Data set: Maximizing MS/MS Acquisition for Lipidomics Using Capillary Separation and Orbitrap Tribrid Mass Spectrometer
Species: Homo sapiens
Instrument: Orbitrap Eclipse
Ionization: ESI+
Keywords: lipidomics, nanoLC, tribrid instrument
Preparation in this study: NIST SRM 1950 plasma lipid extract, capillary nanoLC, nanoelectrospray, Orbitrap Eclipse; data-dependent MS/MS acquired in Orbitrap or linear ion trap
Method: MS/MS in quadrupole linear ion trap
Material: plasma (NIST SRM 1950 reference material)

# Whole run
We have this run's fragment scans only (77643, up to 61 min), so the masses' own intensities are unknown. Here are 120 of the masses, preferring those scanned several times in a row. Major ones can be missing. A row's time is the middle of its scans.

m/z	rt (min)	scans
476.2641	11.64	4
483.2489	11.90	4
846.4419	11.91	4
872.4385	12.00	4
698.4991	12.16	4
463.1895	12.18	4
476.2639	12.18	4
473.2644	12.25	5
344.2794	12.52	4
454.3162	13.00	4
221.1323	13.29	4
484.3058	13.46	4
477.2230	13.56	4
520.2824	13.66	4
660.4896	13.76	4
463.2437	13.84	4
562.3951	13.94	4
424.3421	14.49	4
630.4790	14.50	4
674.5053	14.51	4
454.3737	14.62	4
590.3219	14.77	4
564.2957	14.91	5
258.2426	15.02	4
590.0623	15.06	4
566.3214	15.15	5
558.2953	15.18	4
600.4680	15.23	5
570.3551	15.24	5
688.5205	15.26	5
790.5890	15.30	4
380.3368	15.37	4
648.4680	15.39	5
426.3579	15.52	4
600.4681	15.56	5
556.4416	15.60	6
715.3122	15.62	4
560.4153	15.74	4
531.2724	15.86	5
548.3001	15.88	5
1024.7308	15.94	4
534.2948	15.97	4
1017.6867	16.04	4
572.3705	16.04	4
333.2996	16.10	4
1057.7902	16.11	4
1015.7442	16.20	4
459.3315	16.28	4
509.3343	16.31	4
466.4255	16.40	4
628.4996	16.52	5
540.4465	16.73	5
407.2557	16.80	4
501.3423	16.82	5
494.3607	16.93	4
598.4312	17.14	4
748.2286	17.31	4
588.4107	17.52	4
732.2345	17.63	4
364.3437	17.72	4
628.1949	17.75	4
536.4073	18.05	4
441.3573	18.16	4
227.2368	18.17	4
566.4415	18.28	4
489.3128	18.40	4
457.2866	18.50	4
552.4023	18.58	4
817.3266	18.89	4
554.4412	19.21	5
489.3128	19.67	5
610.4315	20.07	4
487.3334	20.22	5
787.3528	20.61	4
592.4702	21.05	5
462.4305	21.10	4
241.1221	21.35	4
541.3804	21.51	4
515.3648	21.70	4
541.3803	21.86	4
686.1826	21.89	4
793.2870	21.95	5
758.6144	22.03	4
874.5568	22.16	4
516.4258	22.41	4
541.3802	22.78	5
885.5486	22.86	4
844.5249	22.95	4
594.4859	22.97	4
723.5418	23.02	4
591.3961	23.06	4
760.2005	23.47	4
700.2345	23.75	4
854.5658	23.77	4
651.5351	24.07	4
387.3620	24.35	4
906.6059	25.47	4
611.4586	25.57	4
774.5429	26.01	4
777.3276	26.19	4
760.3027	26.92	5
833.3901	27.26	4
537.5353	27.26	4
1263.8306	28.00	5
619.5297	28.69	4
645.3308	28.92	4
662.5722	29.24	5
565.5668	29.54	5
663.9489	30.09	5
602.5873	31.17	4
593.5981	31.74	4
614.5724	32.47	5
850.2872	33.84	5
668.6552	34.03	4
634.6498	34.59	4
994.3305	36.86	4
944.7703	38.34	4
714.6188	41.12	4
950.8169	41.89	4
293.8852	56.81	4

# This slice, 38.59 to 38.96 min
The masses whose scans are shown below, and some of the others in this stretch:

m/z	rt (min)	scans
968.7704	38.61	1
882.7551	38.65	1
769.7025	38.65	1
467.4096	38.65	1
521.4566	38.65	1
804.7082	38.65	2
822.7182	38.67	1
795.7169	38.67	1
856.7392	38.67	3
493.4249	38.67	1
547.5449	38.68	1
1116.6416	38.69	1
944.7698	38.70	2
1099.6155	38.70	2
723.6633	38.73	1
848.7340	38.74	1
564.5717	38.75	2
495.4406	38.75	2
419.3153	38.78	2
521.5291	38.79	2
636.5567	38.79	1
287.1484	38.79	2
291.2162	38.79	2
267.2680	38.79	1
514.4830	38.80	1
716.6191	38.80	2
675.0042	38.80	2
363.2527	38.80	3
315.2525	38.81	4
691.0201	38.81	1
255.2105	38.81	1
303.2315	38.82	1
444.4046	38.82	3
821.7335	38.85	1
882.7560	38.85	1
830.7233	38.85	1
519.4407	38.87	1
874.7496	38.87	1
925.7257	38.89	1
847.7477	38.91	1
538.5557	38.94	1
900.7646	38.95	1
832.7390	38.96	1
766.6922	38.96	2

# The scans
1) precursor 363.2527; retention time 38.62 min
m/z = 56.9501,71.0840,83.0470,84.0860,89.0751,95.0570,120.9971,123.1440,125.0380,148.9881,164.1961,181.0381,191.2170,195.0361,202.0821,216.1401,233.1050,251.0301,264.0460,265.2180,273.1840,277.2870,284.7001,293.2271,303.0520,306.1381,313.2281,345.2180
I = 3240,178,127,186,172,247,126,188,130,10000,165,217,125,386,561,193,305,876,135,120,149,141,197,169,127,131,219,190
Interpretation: Composition C22H35O4+; not identified further. This scan alone may not settle the call. Much of the strong signal is not assigned to this ion.

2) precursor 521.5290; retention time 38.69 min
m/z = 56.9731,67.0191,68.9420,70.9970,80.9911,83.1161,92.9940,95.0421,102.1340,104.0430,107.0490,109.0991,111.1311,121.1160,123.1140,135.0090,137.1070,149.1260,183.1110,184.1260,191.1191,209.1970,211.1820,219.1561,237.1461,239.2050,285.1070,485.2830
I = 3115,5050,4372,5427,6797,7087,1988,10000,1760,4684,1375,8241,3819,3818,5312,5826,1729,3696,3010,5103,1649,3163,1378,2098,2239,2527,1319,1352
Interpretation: Unassigned.

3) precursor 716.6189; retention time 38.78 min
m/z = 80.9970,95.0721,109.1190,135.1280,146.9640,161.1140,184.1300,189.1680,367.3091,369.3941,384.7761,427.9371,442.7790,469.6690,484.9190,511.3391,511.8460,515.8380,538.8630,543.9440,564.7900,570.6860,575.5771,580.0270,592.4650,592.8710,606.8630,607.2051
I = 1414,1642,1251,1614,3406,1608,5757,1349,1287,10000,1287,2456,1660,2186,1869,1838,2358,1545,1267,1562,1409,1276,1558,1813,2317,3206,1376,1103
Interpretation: Best ion formula, uncertain: C45H82NO5+. Much of the strong signal is not assigned to this ion.

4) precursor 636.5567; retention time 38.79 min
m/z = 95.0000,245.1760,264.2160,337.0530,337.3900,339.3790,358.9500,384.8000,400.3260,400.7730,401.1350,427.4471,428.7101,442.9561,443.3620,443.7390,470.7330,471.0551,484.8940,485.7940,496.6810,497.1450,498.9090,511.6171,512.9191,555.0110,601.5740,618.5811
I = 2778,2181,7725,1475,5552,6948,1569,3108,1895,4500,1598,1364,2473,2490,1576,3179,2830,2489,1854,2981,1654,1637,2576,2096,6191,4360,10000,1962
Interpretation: Best ion formula, uncertain: C39H74NO5+. This scan alone may not settle the call. Much of the strong signal is not assigned to this ion.

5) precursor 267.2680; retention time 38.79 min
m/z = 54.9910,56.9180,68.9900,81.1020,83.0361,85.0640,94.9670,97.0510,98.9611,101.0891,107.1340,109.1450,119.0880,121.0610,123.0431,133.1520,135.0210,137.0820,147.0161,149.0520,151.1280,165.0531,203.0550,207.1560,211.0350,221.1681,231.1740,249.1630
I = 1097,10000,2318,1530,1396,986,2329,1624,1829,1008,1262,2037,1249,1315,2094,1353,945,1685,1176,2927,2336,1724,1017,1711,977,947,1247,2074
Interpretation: Unassigned.

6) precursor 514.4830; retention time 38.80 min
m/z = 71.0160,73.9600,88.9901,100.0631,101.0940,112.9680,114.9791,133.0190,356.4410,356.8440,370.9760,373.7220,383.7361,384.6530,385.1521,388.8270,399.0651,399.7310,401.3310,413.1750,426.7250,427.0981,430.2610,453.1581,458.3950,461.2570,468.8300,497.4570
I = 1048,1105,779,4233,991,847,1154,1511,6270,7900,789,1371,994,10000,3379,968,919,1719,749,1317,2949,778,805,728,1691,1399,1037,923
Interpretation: Best ion formula, uncertain: C31H64NO4+. Much of the strong signal is not assigned to this ion.

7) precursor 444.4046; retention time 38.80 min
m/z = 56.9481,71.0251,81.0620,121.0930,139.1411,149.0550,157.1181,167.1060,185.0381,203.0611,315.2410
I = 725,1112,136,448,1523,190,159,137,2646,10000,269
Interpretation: Best ion formula, uncertain: C26H54NO4+. This scan alone may not settle the call. Much of the strong signal is not assigned to this ion.

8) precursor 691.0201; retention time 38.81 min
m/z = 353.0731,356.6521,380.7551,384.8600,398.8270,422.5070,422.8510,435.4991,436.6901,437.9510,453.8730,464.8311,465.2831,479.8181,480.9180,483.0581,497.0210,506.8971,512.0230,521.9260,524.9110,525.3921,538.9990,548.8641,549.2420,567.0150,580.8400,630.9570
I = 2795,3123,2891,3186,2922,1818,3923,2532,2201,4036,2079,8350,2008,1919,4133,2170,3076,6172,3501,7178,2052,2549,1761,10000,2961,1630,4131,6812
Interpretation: Likely inorganic or metal-containing ion. Confidence 0.65.

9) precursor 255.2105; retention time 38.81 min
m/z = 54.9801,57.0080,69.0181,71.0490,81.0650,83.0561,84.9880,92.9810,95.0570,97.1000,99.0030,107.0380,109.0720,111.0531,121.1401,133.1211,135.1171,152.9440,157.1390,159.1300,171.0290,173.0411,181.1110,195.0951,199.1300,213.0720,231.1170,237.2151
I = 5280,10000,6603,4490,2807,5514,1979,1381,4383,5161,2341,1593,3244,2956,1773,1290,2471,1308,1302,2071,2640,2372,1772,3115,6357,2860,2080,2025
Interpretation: No annotation.

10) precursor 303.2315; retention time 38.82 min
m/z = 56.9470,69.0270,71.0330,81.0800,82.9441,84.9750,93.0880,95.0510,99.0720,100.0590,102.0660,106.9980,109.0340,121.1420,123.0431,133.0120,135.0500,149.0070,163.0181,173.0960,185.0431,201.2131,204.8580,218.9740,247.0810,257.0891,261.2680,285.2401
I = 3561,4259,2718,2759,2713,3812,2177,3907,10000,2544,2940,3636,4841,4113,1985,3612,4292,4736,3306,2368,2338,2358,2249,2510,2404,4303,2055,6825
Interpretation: Best ion formula, uncertain: C20H31O2+. Much of the strong signal is not assigned to this ion.

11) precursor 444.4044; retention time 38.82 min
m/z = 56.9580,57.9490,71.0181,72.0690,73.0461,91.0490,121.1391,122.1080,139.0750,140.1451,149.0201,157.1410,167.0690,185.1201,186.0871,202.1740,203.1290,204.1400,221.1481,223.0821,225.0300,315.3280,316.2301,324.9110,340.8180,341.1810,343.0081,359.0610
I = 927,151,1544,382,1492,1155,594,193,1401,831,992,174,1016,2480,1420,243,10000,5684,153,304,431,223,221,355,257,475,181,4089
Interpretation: Likely formula C26H50O4 ([M+NH4]+, ion C26H54NO4+).

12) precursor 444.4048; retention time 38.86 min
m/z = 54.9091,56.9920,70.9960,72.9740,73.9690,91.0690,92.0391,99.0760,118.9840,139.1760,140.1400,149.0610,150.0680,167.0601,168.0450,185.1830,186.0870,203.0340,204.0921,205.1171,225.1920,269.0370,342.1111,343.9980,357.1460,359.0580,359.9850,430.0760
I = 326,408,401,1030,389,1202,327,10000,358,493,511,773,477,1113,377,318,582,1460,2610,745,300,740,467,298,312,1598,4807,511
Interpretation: Best ion formula, uncertain: C26H54NO4+. Much of the strong signal is not assigned to this ion.

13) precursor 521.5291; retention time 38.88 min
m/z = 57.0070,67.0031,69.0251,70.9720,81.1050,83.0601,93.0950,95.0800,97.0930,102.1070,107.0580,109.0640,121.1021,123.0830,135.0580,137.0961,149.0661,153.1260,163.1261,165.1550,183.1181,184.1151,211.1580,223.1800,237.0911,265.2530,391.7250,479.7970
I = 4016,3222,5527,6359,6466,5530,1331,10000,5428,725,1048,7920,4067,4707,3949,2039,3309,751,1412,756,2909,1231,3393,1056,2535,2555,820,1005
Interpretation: No confident match or formula.

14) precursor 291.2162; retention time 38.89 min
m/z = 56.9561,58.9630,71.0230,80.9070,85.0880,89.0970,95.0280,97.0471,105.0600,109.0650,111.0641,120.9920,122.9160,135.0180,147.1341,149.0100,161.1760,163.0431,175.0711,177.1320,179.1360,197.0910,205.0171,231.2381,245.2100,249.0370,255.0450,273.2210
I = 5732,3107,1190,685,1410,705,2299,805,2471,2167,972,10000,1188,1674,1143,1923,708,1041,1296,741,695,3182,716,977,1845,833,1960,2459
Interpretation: Mass differences fit CH2O2 to 245.2100.

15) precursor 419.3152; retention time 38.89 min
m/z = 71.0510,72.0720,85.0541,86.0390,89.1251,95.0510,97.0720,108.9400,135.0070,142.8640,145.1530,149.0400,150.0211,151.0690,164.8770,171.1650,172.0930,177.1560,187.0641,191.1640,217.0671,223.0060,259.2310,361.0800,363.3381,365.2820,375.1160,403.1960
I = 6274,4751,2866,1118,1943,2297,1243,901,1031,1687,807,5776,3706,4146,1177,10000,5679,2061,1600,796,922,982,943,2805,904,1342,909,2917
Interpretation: Best ion formula, uncertain: C26H43O4+. Much of the strong signal is not assigned to this ion.

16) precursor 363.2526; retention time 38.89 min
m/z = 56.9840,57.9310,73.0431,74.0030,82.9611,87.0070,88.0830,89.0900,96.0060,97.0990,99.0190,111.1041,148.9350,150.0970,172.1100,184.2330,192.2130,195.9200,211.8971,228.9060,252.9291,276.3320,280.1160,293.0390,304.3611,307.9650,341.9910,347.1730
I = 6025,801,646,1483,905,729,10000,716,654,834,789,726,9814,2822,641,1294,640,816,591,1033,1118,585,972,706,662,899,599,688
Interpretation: Composition C22H35O4+; not identified further. This scan alone may not settle the call. Much of the strong signal is not assigned to this ion.

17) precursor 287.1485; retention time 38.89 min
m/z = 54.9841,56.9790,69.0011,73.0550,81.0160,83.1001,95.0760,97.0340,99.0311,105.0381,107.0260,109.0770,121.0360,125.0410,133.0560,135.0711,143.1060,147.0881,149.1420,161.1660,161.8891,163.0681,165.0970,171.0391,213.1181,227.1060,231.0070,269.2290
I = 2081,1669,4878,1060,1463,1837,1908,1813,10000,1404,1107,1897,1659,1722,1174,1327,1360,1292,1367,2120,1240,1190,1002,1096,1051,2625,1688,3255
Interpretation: No confident match or formula.

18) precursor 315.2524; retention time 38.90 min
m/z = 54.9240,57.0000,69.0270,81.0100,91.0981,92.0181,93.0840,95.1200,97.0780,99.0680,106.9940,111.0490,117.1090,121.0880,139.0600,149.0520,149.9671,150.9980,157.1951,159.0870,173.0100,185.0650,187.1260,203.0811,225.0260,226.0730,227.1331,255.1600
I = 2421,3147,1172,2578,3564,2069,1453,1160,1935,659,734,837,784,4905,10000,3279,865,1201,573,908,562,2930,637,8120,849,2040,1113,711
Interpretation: Best ion formula, uncertain: C18H35O4+. This scan alone may not settle the call. Much of the strong signal is not assigned to this ion.

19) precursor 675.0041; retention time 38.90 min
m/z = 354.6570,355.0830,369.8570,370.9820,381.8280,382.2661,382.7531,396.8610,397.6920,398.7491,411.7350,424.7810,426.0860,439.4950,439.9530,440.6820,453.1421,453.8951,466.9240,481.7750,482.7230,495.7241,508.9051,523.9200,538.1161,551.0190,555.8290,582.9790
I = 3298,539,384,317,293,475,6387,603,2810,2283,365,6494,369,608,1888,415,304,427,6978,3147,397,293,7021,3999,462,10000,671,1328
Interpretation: Likely inorganic or metal-containing ion. Confidence 0.65.

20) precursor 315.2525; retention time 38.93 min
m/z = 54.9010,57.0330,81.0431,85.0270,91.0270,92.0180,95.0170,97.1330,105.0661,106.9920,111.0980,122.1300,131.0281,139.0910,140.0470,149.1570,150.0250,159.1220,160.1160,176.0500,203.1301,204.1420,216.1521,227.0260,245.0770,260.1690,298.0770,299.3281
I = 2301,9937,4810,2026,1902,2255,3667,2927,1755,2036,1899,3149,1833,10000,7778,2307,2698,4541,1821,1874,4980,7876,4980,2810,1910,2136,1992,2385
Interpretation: Best ion formula, uncertain: C18H35O4+. Much of the strong signal is not assigned to this ion.

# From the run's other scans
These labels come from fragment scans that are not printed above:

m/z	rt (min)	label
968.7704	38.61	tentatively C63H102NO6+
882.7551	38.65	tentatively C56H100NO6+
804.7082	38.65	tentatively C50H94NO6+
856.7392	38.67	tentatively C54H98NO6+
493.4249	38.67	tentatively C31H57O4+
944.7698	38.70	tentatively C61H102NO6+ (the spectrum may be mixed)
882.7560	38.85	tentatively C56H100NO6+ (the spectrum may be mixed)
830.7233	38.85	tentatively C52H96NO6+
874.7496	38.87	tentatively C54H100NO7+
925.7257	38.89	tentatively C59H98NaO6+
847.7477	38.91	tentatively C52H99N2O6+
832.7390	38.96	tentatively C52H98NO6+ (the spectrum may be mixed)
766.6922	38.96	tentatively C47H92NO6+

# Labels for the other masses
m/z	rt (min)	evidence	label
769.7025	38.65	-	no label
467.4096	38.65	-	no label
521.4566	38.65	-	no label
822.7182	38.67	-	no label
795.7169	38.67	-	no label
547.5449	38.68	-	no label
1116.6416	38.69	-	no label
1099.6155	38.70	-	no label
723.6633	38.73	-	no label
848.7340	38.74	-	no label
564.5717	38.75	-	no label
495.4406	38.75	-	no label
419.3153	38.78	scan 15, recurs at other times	tentatively C26H43O4+ (the spectrum may be mixed) (perhaps background, or a peak's tail)
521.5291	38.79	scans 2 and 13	no label
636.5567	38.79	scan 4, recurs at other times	tentatively C39H74NO5+ (the spectrum may be mixed) (perhaps background, or a peak's tail)
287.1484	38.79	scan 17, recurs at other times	no label (perhaps background, or a peak's tail)
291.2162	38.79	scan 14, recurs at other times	no label (perhaps background, or a peak's tail)
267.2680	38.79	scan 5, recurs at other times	no label (perhaps background, or a peak's tail)
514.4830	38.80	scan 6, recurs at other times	tentatively C31H64NO4+ (the spectrum may be mixed) (perhaps background, or a peak's tail)
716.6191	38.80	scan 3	tentatively C45H82NO5+ (the spectrum may be mixed)
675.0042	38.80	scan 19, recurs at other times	probably an inorganic or metal-containing ion (perhaps background, or a peak's tail)
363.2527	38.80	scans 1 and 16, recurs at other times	probably C22H35O4+ (the spectrum may be mixed) (perhaps background, or a peak's tail)
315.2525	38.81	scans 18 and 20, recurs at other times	tentatively C18H35O4+ (the spectrum may be mixed) (perhaps background, or a peak's tail)
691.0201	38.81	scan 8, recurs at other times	probably an inorganic or metal-containing ion (perhaps background, or a peak's tail)
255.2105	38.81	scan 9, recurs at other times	no label (perhaps background, or a peak's tail)
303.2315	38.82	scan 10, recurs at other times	tentatively C20H31O2+ (the spectrum may be mixed) (perhaps background, or a peak's tail)
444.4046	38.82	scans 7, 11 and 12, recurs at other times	probably C26H50O4 [M+NH4]+ (perhaps background, or a peak's tail)
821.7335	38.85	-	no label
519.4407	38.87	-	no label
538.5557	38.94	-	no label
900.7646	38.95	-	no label